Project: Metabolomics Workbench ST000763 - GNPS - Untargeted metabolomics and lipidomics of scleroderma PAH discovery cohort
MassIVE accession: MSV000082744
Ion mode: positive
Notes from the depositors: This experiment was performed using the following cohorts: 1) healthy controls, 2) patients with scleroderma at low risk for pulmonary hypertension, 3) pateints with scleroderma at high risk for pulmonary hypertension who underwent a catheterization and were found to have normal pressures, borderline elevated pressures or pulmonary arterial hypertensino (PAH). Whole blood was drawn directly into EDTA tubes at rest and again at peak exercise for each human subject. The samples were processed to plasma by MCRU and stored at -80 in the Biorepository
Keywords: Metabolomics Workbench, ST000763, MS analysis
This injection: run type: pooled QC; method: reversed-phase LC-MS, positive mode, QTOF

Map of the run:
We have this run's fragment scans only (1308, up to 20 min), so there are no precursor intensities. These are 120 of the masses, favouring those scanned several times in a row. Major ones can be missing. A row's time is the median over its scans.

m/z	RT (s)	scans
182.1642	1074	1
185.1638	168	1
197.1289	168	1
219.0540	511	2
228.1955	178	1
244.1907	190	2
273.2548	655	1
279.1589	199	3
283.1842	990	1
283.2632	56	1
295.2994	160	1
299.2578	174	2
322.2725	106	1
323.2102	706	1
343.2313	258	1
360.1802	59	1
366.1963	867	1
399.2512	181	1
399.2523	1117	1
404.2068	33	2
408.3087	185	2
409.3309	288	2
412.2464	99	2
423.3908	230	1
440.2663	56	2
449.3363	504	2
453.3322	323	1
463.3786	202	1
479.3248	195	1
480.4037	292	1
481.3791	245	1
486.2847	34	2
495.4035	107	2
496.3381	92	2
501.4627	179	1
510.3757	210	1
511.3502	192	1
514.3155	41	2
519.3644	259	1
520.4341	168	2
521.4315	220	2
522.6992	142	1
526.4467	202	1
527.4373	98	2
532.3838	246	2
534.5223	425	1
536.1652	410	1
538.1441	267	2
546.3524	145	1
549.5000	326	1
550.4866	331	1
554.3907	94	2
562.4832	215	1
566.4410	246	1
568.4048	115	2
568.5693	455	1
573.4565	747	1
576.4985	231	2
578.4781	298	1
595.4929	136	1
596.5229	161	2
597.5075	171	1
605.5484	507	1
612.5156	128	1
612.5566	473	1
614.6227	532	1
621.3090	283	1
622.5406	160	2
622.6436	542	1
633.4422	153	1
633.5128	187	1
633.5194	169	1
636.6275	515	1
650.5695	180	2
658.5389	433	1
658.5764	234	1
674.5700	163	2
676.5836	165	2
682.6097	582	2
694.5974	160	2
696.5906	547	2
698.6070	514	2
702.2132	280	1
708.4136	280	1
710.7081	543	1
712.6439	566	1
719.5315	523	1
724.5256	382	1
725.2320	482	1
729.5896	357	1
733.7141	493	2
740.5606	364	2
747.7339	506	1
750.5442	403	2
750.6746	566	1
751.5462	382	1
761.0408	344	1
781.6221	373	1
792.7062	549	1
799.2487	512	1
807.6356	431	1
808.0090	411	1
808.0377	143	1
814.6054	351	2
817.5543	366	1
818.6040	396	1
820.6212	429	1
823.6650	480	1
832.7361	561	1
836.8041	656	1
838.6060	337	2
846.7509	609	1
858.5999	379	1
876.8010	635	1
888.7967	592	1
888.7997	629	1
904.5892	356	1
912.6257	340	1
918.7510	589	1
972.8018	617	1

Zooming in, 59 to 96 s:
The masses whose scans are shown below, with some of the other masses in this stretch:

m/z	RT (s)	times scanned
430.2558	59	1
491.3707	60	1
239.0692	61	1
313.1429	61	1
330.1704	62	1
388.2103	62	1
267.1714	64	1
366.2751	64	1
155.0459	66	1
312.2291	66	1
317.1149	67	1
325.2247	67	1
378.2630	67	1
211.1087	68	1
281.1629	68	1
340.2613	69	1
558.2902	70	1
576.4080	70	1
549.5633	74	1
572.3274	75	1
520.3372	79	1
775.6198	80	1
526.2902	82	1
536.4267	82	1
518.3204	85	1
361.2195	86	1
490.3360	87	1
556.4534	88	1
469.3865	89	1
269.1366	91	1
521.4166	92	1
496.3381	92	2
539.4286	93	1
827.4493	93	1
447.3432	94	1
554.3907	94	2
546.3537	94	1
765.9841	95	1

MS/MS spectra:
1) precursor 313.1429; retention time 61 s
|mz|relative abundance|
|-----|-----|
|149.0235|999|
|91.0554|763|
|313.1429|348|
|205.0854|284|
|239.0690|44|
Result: [M+H]+ of C19H20O4; probably Benzyl butyl phthalate, CCCCOC(=O)c1ccccc1C(=O)OCc1ccccc1 or a near isomer. Class: Benzene and substituted derivatives.
Peak formulas, by exact mass:
- 149.0235 C8H5O3+ (loss of C11H16O)
- 205.0854 C12H13O3+ (loss of C7H8O)
- 313.1429 C19H21O4+ precursor
Ranked candidates for C19H20O4 [M+H]+:
- Benzyl butyl phthalate, CCCCOC(=O)c1ccccc1C(=O)OCc1ccccc1, p=45%
- not listed, p=55%

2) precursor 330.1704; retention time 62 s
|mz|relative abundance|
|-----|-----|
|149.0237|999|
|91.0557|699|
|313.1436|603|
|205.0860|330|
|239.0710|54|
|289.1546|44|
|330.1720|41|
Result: Benzyl butyl phthalate, CCCCOC(=O)c1ccccc1C(=O)OCc1ccccc1 or a close isomer (C19H20O4, [M+NH4]+). Class: Benzene and substituted derivatives.
Peak formulas, by exact mass:
- 149.0237 C8H5O3+ (loss of C11H19NO)
- 205.0860 C12H13O3+ (loss of C7H11NO)
- 313.1436 C19H21O4+ (loss of NH3)
- 330.1720 C19H24NO4+ precursor

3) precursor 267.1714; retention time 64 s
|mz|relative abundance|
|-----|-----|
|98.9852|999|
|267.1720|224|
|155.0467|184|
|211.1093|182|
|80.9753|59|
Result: Tributyl phosphate, CCCCOP(=O)(OCCCC)OCCCC; C12H27O4P, [M+H]+. No standard was run. Class: Organic phosphoric acids and derivatives.
Peak formulas, by exact mass:
- 98.9852 H4O4P+ (loss of C12H24)
- 155.0467 C4H12O4P+ (loss of C8H16)
- 211.1093 C8H20O4P+ from *OP(=O)(OCCCC)OCCCC
- 267.1720 C12H28O4P+ precursor
Ranked candidates for C12H27O4P [M+H]+:
- Tributyl phosphate, CCCCOP(=O)(OCCCC)OCCCC, p=92%
- not listed, p=8%

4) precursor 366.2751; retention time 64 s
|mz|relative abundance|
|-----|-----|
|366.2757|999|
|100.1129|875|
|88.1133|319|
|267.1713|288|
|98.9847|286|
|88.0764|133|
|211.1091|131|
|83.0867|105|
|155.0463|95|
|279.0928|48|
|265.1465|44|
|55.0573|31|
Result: Best ion formula, uncertain: C18H41NO4P+.
Peak formulas, by exact mass:
- 88.0764 C4H10NO+
- 98.9847 H4O4P+
- 100.1129 C6H14N+
- 155.0463 C4H12O4P+
- 211.1091 C8H20O4P+ (loss of C10H21N)
- 267.1713 C12H28O4P+ (loss of C6H13N)
- 366.2757 C18H41NO4P+ precursor

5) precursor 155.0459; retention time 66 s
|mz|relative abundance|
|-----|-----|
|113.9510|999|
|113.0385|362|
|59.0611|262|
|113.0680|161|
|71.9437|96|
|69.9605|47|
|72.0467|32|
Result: Likely inorganic or metal-containing ion.

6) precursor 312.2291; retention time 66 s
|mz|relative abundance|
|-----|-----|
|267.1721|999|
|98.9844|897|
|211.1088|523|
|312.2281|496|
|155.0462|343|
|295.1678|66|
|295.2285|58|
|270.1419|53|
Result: Best ion formula, uncertain: C14H35NO4P+.
Peak formulas, by exact mass:
- 98.9844 H4O4P+
- 155.0462 C4H12O4P+ (loss of C10H23N)
- 211.1088 C8H20O4P+ (loss of C6H15N)
- 267.1721 C12H28O4P+ (loss of C2H7N)
- 312.2281 C14H35NO4P+ precursor
Ranked candidates for C14H31O4P [M+NH4]+:
- dibutyl hexyl phosphate, CCCCCCOP(=O)(OCCCC)OCCCC, p=11%
- butyl ethyl octyl phosphate, CCCCCCCCOP(=O)(OCC)OCCCC, p=4%
- not listed, p=85%

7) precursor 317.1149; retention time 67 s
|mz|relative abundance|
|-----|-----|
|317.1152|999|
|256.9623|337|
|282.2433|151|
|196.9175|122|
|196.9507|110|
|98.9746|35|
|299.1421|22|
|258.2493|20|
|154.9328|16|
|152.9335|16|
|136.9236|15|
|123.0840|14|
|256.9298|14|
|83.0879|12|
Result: Best ion formula, uncertain: C14H22O6P+. May be an in-source fragment.

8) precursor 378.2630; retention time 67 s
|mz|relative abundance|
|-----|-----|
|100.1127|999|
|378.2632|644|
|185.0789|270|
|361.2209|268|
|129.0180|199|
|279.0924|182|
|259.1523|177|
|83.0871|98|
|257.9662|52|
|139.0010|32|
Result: Ion C22H36NO4+, likely [M+H]+ of C22H35NO4; structure open. Class: Benzene and substituted derivatives. This scan alone may not settle the call.
Peak formulas, by exact mass:
- 100.1127 C6H14N+
- 129.0180 C5H5O4+
- 378.2632 C22H36NO4+ precursor
Ranked candidates for C22H35NO4 [M+H]+:
- CCCCCCCCOC(=O)c1ccccc1C(=O)OCCN(CC)CC, p=14%
- not listed, p=86%

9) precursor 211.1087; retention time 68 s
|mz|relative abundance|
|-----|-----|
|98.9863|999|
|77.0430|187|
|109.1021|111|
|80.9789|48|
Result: Ion C8H20O4P+, likely [M+H]+ of C8H19O4P; structure open. Much of the strong signal is not assigned to this ion.

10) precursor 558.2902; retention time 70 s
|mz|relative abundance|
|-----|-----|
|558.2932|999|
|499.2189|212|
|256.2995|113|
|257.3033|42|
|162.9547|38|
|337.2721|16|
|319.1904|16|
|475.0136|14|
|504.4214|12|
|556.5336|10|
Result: Precursor loses C3H9N to 499.2189. Tentative formulas, best first: C27H44NO11+, score 0.45.

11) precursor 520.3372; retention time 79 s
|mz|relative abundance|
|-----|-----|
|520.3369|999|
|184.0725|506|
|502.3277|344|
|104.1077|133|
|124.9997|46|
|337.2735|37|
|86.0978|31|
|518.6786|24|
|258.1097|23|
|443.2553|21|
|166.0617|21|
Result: LPC 18:2, C26H50NO7P, [M+H]+; lysophosphatidylcholine by its class-specific fragments. Double-bond position and branching are not determined.
Peak formulas, by exact mass:
- 104.1077 C5H14NO+
- 124.9997 C2H6O4P+
- 184.0725 C5H15NO4P+
- 258.1097 C8H21NO6P+
- 337.2735 C21H37O3+ (loss of C5H14NO4P)
- 443.2553 C23H40O6P+
- 502.3277 C26H49NO6P+ (loss of H2O)
- 520.3369 C26H51NO7P+ precursor

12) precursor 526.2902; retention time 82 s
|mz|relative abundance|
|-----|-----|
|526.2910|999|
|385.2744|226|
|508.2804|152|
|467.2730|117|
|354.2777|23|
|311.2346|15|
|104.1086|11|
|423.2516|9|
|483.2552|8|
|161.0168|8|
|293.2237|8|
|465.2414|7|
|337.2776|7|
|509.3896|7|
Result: Level 3: LPE 22:6 | C27H44NO7P | [M+H]+.
Peak formulas, by exact mass:
- 311.2346 C15H36O4P+
- 385.2744 C25H37O3+ (loss of C2H8NO4P)
- 508.2804 C27H43NO6P+ (loss of H2O)
- 526.2910 C27H45NO7P+ precursor

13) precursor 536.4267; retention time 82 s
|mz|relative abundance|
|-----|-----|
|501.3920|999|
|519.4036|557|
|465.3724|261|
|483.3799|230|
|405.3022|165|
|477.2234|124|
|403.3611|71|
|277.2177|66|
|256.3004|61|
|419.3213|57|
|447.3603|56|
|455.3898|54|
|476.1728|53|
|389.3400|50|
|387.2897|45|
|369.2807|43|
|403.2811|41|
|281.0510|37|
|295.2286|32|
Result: Ion C32H58NO5+, likely [M+NH4]+ of C32H54O5; structure open.
Peak formulas, by exact mass:
- 256.3004 C17H38N+
- 277.2177 C18H29O2+
- 389.3400 C26H45O2+ (loss of C6H13NO3)
- 405.3022 C25H41O4+ (loss of C7H17NO)
- 447.3603 C32H47O+
- 455.3898 C31H51O2+
- 465.3724 C32H49O2+
- 501.3920 C32H53O4+ (loss of H2O + NH3)
- 519.4036 C32H55O5+ (loss of NH3)

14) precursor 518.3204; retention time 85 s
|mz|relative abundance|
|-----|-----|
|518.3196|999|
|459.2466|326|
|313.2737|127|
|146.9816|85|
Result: Tentatively the lipid LPC 16:0 (C24H50NO7P, [M+Na]+).
Peak formulas, by exact mass:
- 146.9816 C2H5NaO4P+
- 313.2737 C19H37O3+
- 459.2466 C21H41NaO7P+ (loss of C3H9N)
- 518.3196 C24H50NNaO7P+ precursor

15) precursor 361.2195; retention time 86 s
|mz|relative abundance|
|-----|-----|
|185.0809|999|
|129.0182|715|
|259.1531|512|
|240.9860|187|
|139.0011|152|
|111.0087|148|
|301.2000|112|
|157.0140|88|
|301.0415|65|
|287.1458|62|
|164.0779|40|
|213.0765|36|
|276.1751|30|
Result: Precursor loses C2H4O2 to 301.2000. Low-mass fragments fit 111.0087 C5H3O3+. Tentative formulas, best first: C16H34NaO7+, score 0.17.

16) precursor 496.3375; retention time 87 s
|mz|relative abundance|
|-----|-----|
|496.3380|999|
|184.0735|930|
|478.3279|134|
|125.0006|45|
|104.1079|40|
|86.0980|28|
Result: Lipid: LPC 16:0 (C24H50NO7P, [M+H]+). The spectrum gives chain length, not branching or attachment site.
Peak formulas, by exact mass:
- 104.1079 C5H14NO+
- 125.0006 C2H6O4P+
- 184.0735 C5H15NO4P+
- 478.3279 C24H49NO6P+ (loss of H2O)
- 496.3380 C24H51NO7P+ precursor

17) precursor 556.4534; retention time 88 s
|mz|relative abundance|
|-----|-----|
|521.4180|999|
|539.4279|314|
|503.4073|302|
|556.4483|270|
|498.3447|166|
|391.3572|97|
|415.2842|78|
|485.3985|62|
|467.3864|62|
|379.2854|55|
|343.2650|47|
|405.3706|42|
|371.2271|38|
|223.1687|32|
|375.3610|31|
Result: Best ion formula, uncertain: C32H62NO6+.
Peak formulas, by exact mass:
- 391.3572 C26H47O2+ (loss of C6H15NO4)
- 467.3864 C32H51O2+
- 485.3985 C32H53O3+
- 503.4073 C32H55O4+ (loss of 2 H2O + NH3)
- 521.4180 C32H57O5+ (loss of H2O + NH3)
Ranked candidates for C32H58O6 [M+NH4]+:
- 13,20-dioxodotriacontanedioic acid, O=C(O)CCCCCCCCCCCC(=O)CCCCCCC(=O)CCCCCCCCCCCC(=O)O, p=34%
- not listed, p=66%

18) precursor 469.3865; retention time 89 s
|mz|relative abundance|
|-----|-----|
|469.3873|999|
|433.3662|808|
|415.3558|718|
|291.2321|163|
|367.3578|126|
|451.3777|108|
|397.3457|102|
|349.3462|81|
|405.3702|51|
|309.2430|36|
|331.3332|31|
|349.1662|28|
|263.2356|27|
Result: Ion C28H53O5+, likely [M+H]+ of C28H52O5; structure open.
Peak formulas, by exact mass:
- 309.2430 C19H33O3+ (loss of C9H20O2)
- 349.3462 C24H45O+ (loss of C4H8O4)
- 367.3578 C24H47O2+ (loss of C4H6O3)
- 397.3457 C28H45O+
- 415.3558 C28H47O2+ (loss of 3 H2O)
- 433.3662 C28H49O3+ (loss of 2 H2O)
- 451.3777 C28H51O4+ (loss of H2O)
- 469.3873 C28H53O5+ precursor

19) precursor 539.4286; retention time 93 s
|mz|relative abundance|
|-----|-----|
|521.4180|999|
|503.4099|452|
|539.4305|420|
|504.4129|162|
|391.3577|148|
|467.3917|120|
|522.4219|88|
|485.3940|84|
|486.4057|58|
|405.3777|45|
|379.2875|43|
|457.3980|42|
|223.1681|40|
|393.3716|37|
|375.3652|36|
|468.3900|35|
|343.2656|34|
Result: Precursor loses H2O to 521.4180, 2 H2O to 503.4099.

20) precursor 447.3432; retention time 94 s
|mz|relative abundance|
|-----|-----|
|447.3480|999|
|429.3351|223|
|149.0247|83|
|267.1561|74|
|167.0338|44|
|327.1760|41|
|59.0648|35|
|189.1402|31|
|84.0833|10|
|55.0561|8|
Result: Best ion formula, uncertain: C26H48NaO4+.
Peak formulas, by exact mass:
- 267.1561 C13H24NaO4+ (loss of C13H24)
- 429.3351 C26H46NaO3+ (loss of H2O)
- 447.3480 C26H48NaO4+ precursor
Ranked candidates for C26H48O4 [M+Na]+:
- bis(8-methylnonyl) cyclobutane-1,2-dicarboxylate, CC(C)CCCCCCCOC(=O)C1CCC1C(=O)OCCCCCCCC(C)C, p=11%
- not listed, p=89%

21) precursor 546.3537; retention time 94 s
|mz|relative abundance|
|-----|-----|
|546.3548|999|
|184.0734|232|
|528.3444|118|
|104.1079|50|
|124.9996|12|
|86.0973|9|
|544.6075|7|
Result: [M+H]+ of LPC 20:3, C28H52NO7P (rule-based lipid annotation). Double-bond position and branching are not determined.
Peak formulas, by exact mass:
- 104.1079 C5H14NO+
- 124.9996 C2H6O4P+
- 184.0734 C5H15NO4P+
- 528.3444 C28H51NO6P+ (loss of H2O)
- 546.3548 C28H53NO7P+ precursor

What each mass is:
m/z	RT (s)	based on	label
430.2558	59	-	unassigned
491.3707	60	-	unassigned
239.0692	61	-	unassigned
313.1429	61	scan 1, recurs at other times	likely Benzyl butyl phthalate or an isomer, C19H20O4 [M+H]+, usually a lab contaminant (perhaps background, or a peak's tail)
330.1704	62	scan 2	Benzyl butyl phthalate or an isomer, C19H20O4 [M+NH4]+, usually a lab contaminant
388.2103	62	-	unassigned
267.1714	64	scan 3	Tributyl phosphate, C12H27O4P [M+H]+, usually a lab contaminant
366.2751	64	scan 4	tentatively C18H41NO4P+
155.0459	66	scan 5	probably an inorganic or metal-containing ion
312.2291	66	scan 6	tentatively C14H35NO4P+
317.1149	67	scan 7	tentatively C14H22O6P+
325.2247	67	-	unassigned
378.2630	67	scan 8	probably C22H35NO4 [M+H]+
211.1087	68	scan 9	probably C8H19O4P [M+H]+ (the spectrum may be mixed)
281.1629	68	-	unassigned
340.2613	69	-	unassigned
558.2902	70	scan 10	unassigned
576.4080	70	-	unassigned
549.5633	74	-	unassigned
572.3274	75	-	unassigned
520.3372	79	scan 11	LPC 18:2, C26H50NO7P [M+H]+
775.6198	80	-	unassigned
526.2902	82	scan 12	LPE 22:6, C27H44NO7P [M+H]+
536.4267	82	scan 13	probably C32H54O5 [M+NH4]+
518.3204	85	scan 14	tentatively LPC 16:0, C24H50NO7P [M+Na]+
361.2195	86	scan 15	unassigned
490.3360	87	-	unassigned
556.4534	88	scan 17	tentatively C32H62NO6+
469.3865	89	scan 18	probably C28H52O5 [M+H]+
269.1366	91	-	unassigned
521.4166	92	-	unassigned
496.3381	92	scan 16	LPC 16:0, C24H50NO7P [M+H]+
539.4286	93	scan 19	unassigned
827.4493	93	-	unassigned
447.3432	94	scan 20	tentatively C26H48NaO4+
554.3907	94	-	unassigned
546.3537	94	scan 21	LPC 20:3, C28H52NO7P [M+H]+
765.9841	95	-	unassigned